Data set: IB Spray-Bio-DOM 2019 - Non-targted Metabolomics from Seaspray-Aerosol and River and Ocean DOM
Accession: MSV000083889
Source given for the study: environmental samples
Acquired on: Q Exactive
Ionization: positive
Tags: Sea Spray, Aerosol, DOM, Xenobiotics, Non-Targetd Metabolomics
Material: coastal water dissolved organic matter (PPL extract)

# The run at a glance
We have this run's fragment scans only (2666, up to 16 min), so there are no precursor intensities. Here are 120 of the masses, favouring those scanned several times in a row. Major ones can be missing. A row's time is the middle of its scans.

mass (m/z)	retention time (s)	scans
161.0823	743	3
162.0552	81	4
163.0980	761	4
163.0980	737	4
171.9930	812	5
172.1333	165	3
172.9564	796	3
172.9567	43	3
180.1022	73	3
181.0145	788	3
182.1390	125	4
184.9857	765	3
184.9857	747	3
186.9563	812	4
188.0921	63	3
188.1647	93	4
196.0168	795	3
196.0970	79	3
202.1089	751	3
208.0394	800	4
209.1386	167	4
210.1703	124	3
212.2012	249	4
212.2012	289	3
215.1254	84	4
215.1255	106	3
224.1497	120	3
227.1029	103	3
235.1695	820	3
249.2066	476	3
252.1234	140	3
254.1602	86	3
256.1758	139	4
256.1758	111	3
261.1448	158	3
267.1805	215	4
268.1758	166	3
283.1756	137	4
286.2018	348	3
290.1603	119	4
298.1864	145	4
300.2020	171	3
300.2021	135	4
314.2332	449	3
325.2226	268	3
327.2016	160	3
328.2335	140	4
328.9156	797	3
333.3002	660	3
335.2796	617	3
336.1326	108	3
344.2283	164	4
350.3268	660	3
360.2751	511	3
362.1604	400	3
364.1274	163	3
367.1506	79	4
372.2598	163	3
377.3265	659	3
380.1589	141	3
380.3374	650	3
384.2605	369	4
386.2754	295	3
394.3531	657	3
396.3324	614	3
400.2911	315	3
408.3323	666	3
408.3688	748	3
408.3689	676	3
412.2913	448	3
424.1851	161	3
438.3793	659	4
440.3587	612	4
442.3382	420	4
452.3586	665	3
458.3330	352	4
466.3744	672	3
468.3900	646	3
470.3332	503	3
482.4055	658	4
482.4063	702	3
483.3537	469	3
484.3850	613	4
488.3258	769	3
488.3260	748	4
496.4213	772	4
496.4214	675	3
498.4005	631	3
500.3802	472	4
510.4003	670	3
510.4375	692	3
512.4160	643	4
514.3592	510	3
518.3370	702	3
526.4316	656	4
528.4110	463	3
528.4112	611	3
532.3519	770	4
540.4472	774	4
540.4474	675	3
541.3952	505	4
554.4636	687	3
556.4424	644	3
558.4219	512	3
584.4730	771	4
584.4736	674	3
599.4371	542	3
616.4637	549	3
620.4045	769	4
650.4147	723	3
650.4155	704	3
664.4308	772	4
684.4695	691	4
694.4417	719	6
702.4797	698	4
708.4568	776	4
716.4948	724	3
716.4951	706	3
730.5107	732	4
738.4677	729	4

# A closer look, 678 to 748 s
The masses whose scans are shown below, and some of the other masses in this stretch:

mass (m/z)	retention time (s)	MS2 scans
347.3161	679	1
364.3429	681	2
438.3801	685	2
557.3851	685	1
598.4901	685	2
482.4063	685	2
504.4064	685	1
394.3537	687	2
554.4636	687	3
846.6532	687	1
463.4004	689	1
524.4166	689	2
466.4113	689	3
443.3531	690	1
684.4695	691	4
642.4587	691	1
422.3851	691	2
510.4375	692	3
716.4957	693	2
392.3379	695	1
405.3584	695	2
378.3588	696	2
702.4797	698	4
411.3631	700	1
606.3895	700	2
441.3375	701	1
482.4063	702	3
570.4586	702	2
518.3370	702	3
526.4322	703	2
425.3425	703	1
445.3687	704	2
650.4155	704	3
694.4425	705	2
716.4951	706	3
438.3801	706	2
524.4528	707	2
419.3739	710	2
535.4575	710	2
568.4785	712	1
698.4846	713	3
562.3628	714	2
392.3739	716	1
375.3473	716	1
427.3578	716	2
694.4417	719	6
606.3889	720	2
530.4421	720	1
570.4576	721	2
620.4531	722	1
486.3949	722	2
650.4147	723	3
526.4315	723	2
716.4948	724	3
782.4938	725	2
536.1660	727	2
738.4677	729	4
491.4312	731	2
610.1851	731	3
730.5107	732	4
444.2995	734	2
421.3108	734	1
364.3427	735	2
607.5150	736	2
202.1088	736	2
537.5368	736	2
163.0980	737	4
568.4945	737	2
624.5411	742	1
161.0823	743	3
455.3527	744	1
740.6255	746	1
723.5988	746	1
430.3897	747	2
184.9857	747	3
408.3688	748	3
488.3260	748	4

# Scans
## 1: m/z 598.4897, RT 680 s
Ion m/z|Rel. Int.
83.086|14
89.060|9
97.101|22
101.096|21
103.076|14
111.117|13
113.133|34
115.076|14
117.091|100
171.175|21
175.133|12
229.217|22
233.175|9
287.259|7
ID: C31H68NO9+; most likely C31H64O9 as [M+NH4]+. No structure assigned.
Peak formulas, by exact mass:
83.086: C6H11+
97.101: C7H13+
101.096: C6H13O+
103.076: C5H11O2+
111.117: C8H15+
113.133: C8H17+
115.076: C6H11O2+
117.091: C6H13O2+
171.175: C11H23O+
175.133: C9H19O3+
229.217: C14H29O2+
233.175: C12H25O4+
287.259: C17H35O3+

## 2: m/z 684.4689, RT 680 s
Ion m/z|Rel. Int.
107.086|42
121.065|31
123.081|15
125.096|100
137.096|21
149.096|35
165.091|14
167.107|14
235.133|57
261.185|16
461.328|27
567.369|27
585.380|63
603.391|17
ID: C37H66NO10+; most likely C37H62O10 as [M+NH4]+. No structure assigned.
Peak formulas, by exact mass:
107.086: C8H11+
121.065: C8H9O+
123.081: C8H11O+
125.096: C8H13O+
137.096: C9H13O+
149.096: C10H13O+
165.091: C10H13O2+
167.107: C10H15O2+
235.133: C14H19O3+
261.185: C17H25O2+
567.369: C35H51O6+
585.380: C35H53O7+
603.391: C35H55O8+

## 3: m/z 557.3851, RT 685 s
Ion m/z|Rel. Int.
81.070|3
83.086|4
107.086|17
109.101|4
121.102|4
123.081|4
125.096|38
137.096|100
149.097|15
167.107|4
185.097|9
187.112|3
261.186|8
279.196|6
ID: The ion is C34H53O6+.
Peak formulas, by exact mass:
107.086: C8H11+
125.096: C8H13O+
137.096: C9H13O+
149.097: C10H13O+
167.107: C10H15O2+
185.097: C13H13O+
261.186: C17H25O2+
279.196: C17H27O3+

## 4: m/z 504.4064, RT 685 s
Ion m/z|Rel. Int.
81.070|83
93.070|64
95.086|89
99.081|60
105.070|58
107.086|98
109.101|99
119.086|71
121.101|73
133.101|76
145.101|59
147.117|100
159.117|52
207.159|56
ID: C31H54NO4+; most likely C31H50O4 as [M+NH4]+. No structure assigned.
Peak formulas, by exact mass:
81.070: C6H9+
93.070: C7H9+
95.086: C7H11+
99.081: C6H11O+
105.070: C8H9+
107.086: C8H11+
109.101: C8H13+
119.086: C9H11+
121.101: C9H13+
133.101: C10H13+
145.101: C11H13+
147.117: C11H15+
159.117: C12H15+
207.159: C10H23O4+

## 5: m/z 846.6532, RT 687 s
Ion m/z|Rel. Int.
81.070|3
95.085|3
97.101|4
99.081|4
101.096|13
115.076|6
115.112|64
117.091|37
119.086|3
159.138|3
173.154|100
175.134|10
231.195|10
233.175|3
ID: C43H92NO14+; most likely C43H88O14 as [M+NH4]+. No structure assigned.
Candidates for C43H88O14 [M+NH4]+, with the chance of each:
0.17 CCCCOCC(C)OCC(C)OCC(C)OCC(C)OCC(C)OCC(C)OCC(C)OCC(C)OCC(C)OCC(C)OCC(C)OCC(C)OCC(C)O (in silico)
0.09 CCCCOC(C)COC(C)COC(C)COC(C)COC(C)COC(C)COC(C)COC(C)COC(C)COC(C)COC(C)COC(C)COC(C)CO
0.74 other
Peak formulas, by exact mass:
97.101: C7H13+
101.096: C6H13O+
115.076: C6H11O2+
115.112: C7H15O+
117.091: C6H13O2+
173.154: C10H21O2+
175.134: C9H19O3+
231.195: C13H27O3+

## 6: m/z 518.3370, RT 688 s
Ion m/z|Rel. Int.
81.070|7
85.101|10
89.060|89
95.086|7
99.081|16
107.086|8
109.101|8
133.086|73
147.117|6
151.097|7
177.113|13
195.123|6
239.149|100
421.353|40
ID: Tentatively CCCCCCCCCCCCCOCCOCCOCCOCCOCCOS(=O)(=O)O or a related isomer (C23H48O9S, [M+NH4]+).
Peak formulas, by exact mass:
81.070: C6H9+
85.101: C6H13+
89.060: C4H9O2+
95.086: C7H11+
99.081: C6H11O+
107.086: C8H11+
109.101: C8H13+
133.086: C6H13O3+
147.117: C11H15+
151.097: C6H15O4+
177.113: C8H17O4+
195.123: C8H19O5+
239.149: C10H23O6+
421.353: C23H49O6+

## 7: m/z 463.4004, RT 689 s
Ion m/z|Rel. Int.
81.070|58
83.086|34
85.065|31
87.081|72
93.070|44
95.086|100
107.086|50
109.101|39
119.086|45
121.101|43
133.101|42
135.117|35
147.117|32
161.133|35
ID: Best ion formula, uncertain: C26H55O6+. This ion alone may not settle the call.
Peak formulas, by exact mass:
81.070: C6H9+
83.086: C6H11+
85.065: C5H9O+
87.081: C5H11O+
93.070: C7H9+
95.086: C7H11+
107.086: C8H11+
109.101: C8H13+
119.086: C9H11+
121.101: C9H13+
133.101: C10H13+
135.117: C10H15+
147.117: C11H15+
161.133: C12H17+

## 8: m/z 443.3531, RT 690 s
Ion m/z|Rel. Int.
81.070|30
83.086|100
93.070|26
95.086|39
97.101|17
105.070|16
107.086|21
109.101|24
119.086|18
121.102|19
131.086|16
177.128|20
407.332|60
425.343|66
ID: The ion is C29H47O3+.
Candidates for C29H46O3 [M+H]+, with the chance of each:
0.10 7-dehydroporiferasterol peroxide, CCC(C=CC(C)C1CCC2C1(C)CCC1C23C=CC2(CC(O)CCC12C)OO3)C(C)C
0.90 other
Peak formulas, by exact mass:
81.070: C6H9+
83.086: C6H11+
93.070: C7H9+
95.086: C7H11+
97.101: C7H13+
105.070: C8H9+
107.086: C8H11+
109.101: C8H13+
119.086: C9H11+
121.102: C9H13+
131.086: C10H11+
177.128: C12H17O+
407.332: C29H43O+

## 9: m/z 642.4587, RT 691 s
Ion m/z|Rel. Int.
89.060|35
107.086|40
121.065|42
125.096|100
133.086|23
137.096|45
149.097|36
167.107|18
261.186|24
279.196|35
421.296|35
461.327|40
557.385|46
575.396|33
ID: C35H64NO9+; most likely C35H60O9 as [M+NH4]+. No structure assigned.
Peak formulas, by exact mass:
107.086: C8H11+
121.065: C8H9O+
125.096: C8H13O+
137.096: C9H13O+
149.097: C10H13O+
167.107: C10H15O2+
261.186: C17H25O2+
279.196: C17H27O3+
421.296: C25H41O5+
557.385: C34H53O6+
575.396: C34H55O7+

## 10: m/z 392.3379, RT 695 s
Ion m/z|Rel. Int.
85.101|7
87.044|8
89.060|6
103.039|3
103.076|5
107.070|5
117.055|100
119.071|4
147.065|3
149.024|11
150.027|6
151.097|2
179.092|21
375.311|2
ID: C21H46NO5+; most likely C21H42O5 as [M+NH4]+. No structure assigned.
Candidates for C21H42O5 [M+NH4]+, with the chance of each:
0.17 CCCCCCCCCCCCCCOCCOCCOCC(=O)OC (in silico)
0.83 other
Peak formulas, by exact mass:
85.101: C6H13+
87.044: C4H7O2+
103.076: C5H11O2+
107.070: C4H11O3+
117.055: C5H9O3+
119.071: C5H11O3+
179.092: C7H15O5+

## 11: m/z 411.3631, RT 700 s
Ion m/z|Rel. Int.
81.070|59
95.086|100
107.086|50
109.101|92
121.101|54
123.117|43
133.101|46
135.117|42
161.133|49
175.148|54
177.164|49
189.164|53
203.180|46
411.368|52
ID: Candidate ion formulas, none certain: C29H47O+ 0.89. Assuming C29H47O+: fragments: 203.180 C15H23+, 189.164 C14H21+, 177.164 C13H21+, 175.148 C13H19+, 161.133 C12H17+, 135.117 C10H15+, 133.101 C10H13+, 123.117 C9H15+, 121.101 C9H13+, 109.101 C8H13+, 107.086 C8H11+, 95.086 C7H11+, 81.070 C6H9+.

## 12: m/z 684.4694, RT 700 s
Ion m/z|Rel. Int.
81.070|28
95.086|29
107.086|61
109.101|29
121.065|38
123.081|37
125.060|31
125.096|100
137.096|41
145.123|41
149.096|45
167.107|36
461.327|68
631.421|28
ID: C37H66NO10+; most likely C37H62O10 as [M+NH4]+. No structure assigned.
Peak formulas, by exact mass:
81.070: C6H9+
95.086: C7H11+
107.086: C8H11+
109.101: C8H13+
121.065: C8H9O+
123.081: C8H11O+
125.060: C7H9O2+
125.096: C8H13O+
137.096: C9H13O+
145.123: C8H17O2+
149.096: C10H13O+
167.107: C10H15O2+
461.327: C28H45O5+
631.421: C37H59O8+

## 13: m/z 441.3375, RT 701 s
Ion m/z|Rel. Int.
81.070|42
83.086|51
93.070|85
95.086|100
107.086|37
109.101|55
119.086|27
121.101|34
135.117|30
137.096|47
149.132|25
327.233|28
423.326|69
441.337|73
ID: Best ion formula, uncertain: C29H45O3+.
Peak formulas, by exact mass:
81.070: C6H9+
83.086: C6H11+
93.070: C7H9+
95.086: C7H11+
107.086: C8H11+
109.101: C8H13+
119.086: C9H11+
121.101: C9H13+
135.117: C10H15+
137.096: C9H13O+
149.132: C11H17+
327.233: C22H31O2+
423.326: C29H43O2+
441.337: precursor

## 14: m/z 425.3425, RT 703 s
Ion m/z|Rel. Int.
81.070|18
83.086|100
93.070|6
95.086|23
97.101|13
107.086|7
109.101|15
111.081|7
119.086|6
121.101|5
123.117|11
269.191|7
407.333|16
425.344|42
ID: The ion is C29H45O2+.
Peak formulas, by exact mass:
81.070: C6H9+
83.086: C6H11+
93.070: C7H9+
95.086: C7H11+
97.101: C7H13+
107.086: C8H11+
109.101: C8H13+
111.081: C7H11O+
119.086: C9H11+
121.101: C9H13+
123.117: C9H15+
269.191: C19H25O+
407.333: C29H43O+
425.344: precursor

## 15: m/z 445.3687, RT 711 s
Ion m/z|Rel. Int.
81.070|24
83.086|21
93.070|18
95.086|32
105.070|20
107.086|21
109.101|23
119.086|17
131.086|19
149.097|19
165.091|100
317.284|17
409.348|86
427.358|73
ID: The ion is C29H49O3+.
Peak formulas, by exact mass:
81.070: C6H9+
83.086: C6H11+
93.070: C7H9+
95.086: C7H11+
105.070: C8H9+
107.086: C8H11+
109.101: C8H13+
119.086: C9H11+
131.086: C10H11+
149.097: C10H13O+
165.091: C10H13O2+
317.284: C22H37O+
409.348: C29H45O+
427.358: C29H47O2+

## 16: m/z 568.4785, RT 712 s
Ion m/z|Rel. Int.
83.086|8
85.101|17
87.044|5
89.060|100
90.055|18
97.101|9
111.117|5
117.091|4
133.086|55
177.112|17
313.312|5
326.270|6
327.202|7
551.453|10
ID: The ion is C30H66NO8+.
Peak formulas, by exact mass:
83.086: C6H11+
85.101: C6H13+
87.044: C4H7O2+
97.101: C7H13+
111.117: C8H15+
117.091: C6H13O2+
327.202: C14H31O8+
551.453: C30H63O8+

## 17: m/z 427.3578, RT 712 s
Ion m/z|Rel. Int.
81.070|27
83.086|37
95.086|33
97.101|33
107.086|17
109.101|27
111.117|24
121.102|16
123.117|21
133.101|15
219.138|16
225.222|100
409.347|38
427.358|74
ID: The ion is C29H47O2+.
Peak formulas, by exact mass:
81.070: C6H9+
83.086: C6H11+
95.086: C7H11+
97.101: C7H13+
107.086: C8H11+
109.101: C8H13+
111.117: C8H15+
121.102: C9H13+
123.117: C9H15+
133.101: C10H13+
219.138: C14H19O2+
225.222: C15H29O+
409.347: C29H45O+
427.358: precursor

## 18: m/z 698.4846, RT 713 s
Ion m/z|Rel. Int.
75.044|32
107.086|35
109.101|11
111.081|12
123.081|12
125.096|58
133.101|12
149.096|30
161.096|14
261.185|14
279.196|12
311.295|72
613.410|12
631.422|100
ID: C38H68NO10+; most likely C38H64O10 as [M+NH4]+. No structure assigned.
Peak formulas, by exact mass:
75.044: C3H7O2+
107.086: C8H11+
109.101: C8H13+
111.081: C7H11O+
123.081: C8H11O+
125.096: C8H13O+
133.101: C10H13+
149.096: C10H13O+
161.096: C11H13O+
261.185: C17H25O2+
279.196: C17H27O3+
311.295: C20H39O2+
613.410: C37H57O7+
631.422: C37H59O8+

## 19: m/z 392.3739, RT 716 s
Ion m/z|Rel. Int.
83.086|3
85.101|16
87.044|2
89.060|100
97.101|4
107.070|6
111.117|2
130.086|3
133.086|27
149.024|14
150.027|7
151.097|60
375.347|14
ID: [M+NH4]+ of C22H46O4; probably 2-[2-(2-hexadecoxyethoxy)ethoxy]ethanol, CCCCCCCCCCCCCCCCOCCOCCOCCO or a near isomer.
Peak formulas, by exact mass:
85.101: C6H13+
107.070: C4H11O3+
151.097: C6H15O4+
375.347: C22H47O4+

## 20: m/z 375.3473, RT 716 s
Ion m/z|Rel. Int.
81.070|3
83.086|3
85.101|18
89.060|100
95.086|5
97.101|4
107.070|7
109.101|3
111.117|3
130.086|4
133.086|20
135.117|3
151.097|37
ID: Elutes with scan 19, and together they fit one molecule, C22H46O4, as [M+NH4]+ there and [M+H]+ here. That would make the ion C22H47O4+.
Candidates for C22H46O4 [M+H]+, with the chance of each:
0.46 2-[2-(2-hexadecoxyethoxy)ethoxy]ethanol, CCCCCCCCCCCCCCCCOCCOCCOCCO
0.54 other
Peak formulas, by exact mass:
85.101: C6H13+
95.086: C7H11+
107.070: C4H11O3+
151.097: C6H15O4+

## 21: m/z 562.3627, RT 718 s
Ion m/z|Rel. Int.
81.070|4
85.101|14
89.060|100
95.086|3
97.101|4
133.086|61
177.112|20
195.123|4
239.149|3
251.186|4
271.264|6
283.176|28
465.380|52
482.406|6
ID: C25H56NO10S+; most likely C25H52O10S as [M+NH4]+. No structure assigned. Likely class: Organic sulfuric acids and derivatives.
Candidates for C25H52O10S [M+NH4]+, with the chance of each:
0.47 CCCCCCCCCCCCCOCCOCCOCCOCCOCCOCCOS(=O)(=O)O
0.53 other
Peak formulas, by exact mass:
85.101: C6H13+
89.060: C4H9O2+
133.086: C6H13O3+
177.112: C8H17O4+
251.186: C12H27O5+
271.264: C17H35O2+
283.176: C12H27O7+
465.380: C25H53O7+

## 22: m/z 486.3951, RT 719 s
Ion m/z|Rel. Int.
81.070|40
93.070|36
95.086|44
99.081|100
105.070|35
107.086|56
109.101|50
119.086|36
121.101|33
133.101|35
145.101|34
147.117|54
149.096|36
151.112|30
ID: The ion is C31H52NO3+. Likely class: Prenol lipids.
Peak formulas, by exact mass:
81.070: C6H9+
93.070: C7H9+
95.086: C7H11+
99.081: C6H11O+
105.070: C8H9+
107.086: C8H11+
109.101: C8H13+
119.086: C9H11+
121.101: C9H13+
133.101: C10H13+
145.101: C11H13+
147.117: C11H15+
149.096: C10H13O+
151.112: C10H15O+

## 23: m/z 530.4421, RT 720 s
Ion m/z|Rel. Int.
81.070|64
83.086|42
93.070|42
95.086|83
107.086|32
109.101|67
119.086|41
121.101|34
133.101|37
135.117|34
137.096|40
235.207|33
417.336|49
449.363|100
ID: C30H60NO6+; most likely C30H56O6 as [M+NH4]+. No structure assigned.
Peak formulas, by exact mass:
81.070: C6H9+
83.086: C6H11+
93.070: C7H9+
95.086: C7H11+
107.086: C8H11+
109.101: C8H13+
119.086: C9H11+
121.101: C9H13+
133.101: C10H13+
135.117: C10H15+
137.096: C9H13O+
235.207: C16H27O+
417.336: C27H45O3+
449.363: C28H49O4+

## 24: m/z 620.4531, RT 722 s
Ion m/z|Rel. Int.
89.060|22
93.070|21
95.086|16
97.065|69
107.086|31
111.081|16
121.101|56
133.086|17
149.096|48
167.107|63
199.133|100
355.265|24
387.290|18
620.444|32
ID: Best ion formula, uncertain: C36H62NO7+.
Peak formulas, by exact mass:
93.070: C7H9+
95.086: C7H11+
97.065: C6H9O+
107.086: C8H11+
111.081: C7H11O+
121.101: C9H13+
149.096: C10H13O+
167.107: C10H15O2+
199.133: C11H19O3+
355.265: C24H35O2+
387.290: C25H39O3+

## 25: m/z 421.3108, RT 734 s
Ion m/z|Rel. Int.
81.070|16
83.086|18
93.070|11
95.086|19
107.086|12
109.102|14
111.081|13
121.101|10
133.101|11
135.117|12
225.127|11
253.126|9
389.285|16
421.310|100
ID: Mass differences fit CH4O to 389.285. Candidate ion formulas, none certain: C29H41O2+ 0.87. Assuming C29H41O2+: assigned ions: 389.285 C28H37O+, 225.127 C16H17O+, 135.117 C10H15+, 133.101 C10H13+, 121.101 C9H13+, 111.081 C7H11O+, 109.102 C8H13+, 107.086 C8H11+, 95.086 C7H11+, 93.070 C7H9+, 83.086 C6H11+, 81.070 C6H9+. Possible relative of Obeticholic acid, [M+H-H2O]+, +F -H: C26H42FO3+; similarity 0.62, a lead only.

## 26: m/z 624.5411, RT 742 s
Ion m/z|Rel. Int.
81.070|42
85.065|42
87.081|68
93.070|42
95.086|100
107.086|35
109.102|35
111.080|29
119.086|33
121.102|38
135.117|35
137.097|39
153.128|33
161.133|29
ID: Small ions: 161.133 C12H17+, 153.128 C10H17O+, 137.097 C9H13O+, 135.117 C10H15+, 121.102 C9H13+, 119.086 C9H11+, 111.080 C7H11O+, 109.102 C8H13+, 107.086 C8H11+, 95.086 C7H11+, 93.070 C7H9+, 87.081 C5H11O+, 85.065 C5H9O+, 81.070 C6H9+.

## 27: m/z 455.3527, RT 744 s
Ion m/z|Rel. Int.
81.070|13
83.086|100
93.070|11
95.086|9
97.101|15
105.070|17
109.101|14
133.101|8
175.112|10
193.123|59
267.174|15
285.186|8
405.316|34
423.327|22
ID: The ion is C30H47O3+. Likely class: Steroids and steroid derivatives.
Peak formulas, by exact mass:
81.070: C6H9+
83.086: C6H11+
93.070: C7H9+
95.086: C7H11+
97.101: C7H13+
105.070: C8H9+
109.101: C8H13+
133.101: C10H13+
175.112: C12H15O+
193.123: C12H17O2+
267.174: C19H23O+
285.186: C19H25O2+
405.316: C29H41O+
423.327: C29H43O2+

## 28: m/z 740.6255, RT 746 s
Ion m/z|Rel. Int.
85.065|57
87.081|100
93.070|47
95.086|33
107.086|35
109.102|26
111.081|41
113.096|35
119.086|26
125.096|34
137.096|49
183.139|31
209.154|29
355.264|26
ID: Small ions: 137.096 C9H13O+, 125.096 C8H13O+, 119.086 C9H11+, 113.096 C7H13O+, 111.081 C7H11O+, 109.102 C8H13+, 107.086 C8H11+, 95.086 C7H11+, 93.070 C7H9+, 87.081 C5H11O+, 85.065 C5H9O+.

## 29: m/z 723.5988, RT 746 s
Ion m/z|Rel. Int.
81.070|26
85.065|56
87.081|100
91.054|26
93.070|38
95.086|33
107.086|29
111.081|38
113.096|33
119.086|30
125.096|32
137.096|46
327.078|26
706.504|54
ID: Small ions: 137.096 C9H13O+, 125.096 C8H13O+, 119.086 C9H11+, 113.096 C7H13O+, 111.081 C7H11O+, 107.086 C8H11+, 95.086 C7H11+, 93.070 C7H9+, 91.054 C7H7+, 87.081 C5H11O+, 85.065 C5H9O+, 81.070 C6H9+.

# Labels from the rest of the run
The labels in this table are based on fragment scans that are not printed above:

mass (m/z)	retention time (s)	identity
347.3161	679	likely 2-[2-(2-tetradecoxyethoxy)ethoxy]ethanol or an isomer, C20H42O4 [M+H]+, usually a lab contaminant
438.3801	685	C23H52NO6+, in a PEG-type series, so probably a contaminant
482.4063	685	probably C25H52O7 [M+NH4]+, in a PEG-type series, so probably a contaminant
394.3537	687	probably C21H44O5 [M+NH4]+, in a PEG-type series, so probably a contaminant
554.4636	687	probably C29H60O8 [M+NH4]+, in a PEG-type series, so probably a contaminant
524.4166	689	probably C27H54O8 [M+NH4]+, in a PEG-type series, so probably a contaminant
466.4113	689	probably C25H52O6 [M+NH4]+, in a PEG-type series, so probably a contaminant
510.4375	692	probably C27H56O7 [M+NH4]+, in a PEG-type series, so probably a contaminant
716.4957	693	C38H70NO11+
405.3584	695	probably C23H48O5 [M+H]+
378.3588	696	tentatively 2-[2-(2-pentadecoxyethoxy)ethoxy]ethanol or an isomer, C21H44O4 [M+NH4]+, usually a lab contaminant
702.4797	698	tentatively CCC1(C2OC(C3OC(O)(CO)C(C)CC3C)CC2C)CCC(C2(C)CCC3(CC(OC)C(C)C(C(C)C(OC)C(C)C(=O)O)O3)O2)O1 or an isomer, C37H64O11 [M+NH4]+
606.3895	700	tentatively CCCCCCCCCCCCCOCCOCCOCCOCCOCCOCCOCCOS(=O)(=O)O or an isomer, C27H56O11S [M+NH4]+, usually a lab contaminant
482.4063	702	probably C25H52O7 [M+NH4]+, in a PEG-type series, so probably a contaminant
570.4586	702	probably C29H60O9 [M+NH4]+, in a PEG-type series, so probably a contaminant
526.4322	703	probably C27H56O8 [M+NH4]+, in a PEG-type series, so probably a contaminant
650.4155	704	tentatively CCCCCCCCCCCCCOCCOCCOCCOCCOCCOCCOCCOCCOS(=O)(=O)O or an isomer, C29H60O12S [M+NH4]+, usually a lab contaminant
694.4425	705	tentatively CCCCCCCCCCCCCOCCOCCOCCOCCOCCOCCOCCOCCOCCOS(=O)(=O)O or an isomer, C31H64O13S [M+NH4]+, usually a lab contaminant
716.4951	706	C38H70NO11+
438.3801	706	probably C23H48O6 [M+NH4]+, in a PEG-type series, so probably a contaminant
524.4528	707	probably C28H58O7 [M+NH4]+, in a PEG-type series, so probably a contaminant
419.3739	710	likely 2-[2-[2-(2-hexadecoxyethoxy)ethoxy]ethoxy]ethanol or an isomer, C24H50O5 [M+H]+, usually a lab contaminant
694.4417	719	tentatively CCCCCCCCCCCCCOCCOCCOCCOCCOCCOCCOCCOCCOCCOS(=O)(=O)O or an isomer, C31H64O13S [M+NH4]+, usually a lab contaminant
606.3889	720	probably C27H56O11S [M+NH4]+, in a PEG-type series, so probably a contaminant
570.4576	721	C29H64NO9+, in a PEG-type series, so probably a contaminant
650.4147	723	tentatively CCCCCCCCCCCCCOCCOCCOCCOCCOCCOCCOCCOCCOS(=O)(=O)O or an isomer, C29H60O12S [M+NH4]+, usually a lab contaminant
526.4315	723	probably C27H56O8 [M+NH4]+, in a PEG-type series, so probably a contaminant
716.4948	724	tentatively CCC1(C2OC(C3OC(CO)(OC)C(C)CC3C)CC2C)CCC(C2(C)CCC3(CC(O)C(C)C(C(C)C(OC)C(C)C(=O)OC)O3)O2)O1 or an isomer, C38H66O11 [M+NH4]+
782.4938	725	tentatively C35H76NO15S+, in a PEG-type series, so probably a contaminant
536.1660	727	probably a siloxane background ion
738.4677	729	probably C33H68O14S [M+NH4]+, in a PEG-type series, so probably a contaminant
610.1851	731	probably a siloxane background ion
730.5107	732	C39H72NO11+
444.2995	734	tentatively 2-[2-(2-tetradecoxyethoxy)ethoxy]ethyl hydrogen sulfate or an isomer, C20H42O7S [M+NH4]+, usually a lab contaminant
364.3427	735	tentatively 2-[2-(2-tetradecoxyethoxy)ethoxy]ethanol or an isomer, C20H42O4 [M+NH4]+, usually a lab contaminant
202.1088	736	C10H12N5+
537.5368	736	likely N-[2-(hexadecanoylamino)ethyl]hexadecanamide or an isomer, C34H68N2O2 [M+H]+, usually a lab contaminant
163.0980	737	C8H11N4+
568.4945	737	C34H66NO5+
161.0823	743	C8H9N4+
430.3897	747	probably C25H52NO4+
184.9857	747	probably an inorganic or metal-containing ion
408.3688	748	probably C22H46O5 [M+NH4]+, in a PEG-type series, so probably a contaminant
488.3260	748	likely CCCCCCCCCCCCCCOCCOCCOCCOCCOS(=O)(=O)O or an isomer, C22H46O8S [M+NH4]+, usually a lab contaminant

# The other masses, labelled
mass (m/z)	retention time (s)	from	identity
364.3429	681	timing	probably [M+NH4]+ of the molecule that gives 347.3161 (likely 2-[2-(2-tetradecoxyethoxy)ethoxy]ethanol or an isomer), usually a lab contaminant
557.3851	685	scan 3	C34H53O6+
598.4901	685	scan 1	probably C31H64O9 [M+NH4]+, in a PEG-type series, so probably a contaminant
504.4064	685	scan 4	probably C31H50O4 [M+NH4]+
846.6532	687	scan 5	probably C43H88O14 [M+NH4]+
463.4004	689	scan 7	tentatively C26H55O6+
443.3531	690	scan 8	C29H47O3+
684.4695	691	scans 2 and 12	probably C37H62O10 [M+NH4]+
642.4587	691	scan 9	probably C35H60O9 [M+NH4]+
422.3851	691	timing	probably [M+NH4]+ of the molecule that gives 405.3584 (C23H48O5)
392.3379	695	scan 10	probably C21H42O5 [M+NH4]+, in a PEG-type series, so probably a contaminant
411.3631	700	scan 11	unknown
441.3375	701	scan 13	tentatively C29H45O3+
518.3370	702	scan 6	tentatively CCCCCCCCCCCCCOCCOCCOCCOCCOCCOS(=O)(=O)O or an isomer, C23H48O9S [M+NH4]+, usually a lab contaminant
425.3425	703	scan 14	C29H45O2+
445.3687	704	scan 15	C29H49O3+
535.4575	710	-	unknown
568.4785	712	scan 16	C30H66NO8+, in a PEG-type series, so probably a contaminant
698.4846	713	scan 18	probably C38H64O10 [M+NH4]+
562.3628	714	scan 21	probably C25H52O10S [M+NH4]+, in a PEG-type series, so probably a contaminant
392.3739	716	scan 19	likely 2-[2-(2-hexadecoxyethoxy)ethoxy]ethanol or an isomer, C22H46O4 [M+NH4]+, usually a lab contaminant
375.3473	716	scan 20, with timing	probably [M+H]+ of the molecule that gives 392.3739 (likely 2-[2-(2-hexadecoxyethoxy)ethoxy]ethanol or an isomer), usually a lab contaminant
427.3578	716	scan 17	C29H47O2+
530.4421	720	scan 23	probably C30H56O6 [M+NH4]+
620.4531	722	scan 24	tentatively C36H62NO7+
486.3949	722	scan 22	C31H52NO3+
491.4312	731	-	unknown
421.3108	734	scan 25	unknown
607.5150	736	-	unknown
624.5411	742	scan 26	unknown
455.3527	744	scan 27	C30H47O3+
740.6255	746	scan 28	unknown
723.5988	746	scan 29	unknown

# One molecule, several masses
- At 679 s, 2 masses probably come from one molecule, likely 2-[2-(2-tetradecoxyethoxy)ethoxy]ethanol or an isomer (C20H42O4), usually a lab contaminant: 347.3161 [M+H]+ and 364.3429 [M+NH4]+.
- At 695 s, 2 masses probably come from one molecule, C23H48O5: 405.3584 [M+H]+ and 422.3851 [M+NH4]+.
- At 716 s, 2 masses probably come from one molecule, likely 2-[2-(2-hexadecoxyethoxy)ethoxy]ethanol or an isomer (C22H46O4), usually a lab contaminant: 392.3739 [M+NH4]+ and 375.3473 [M+H]+.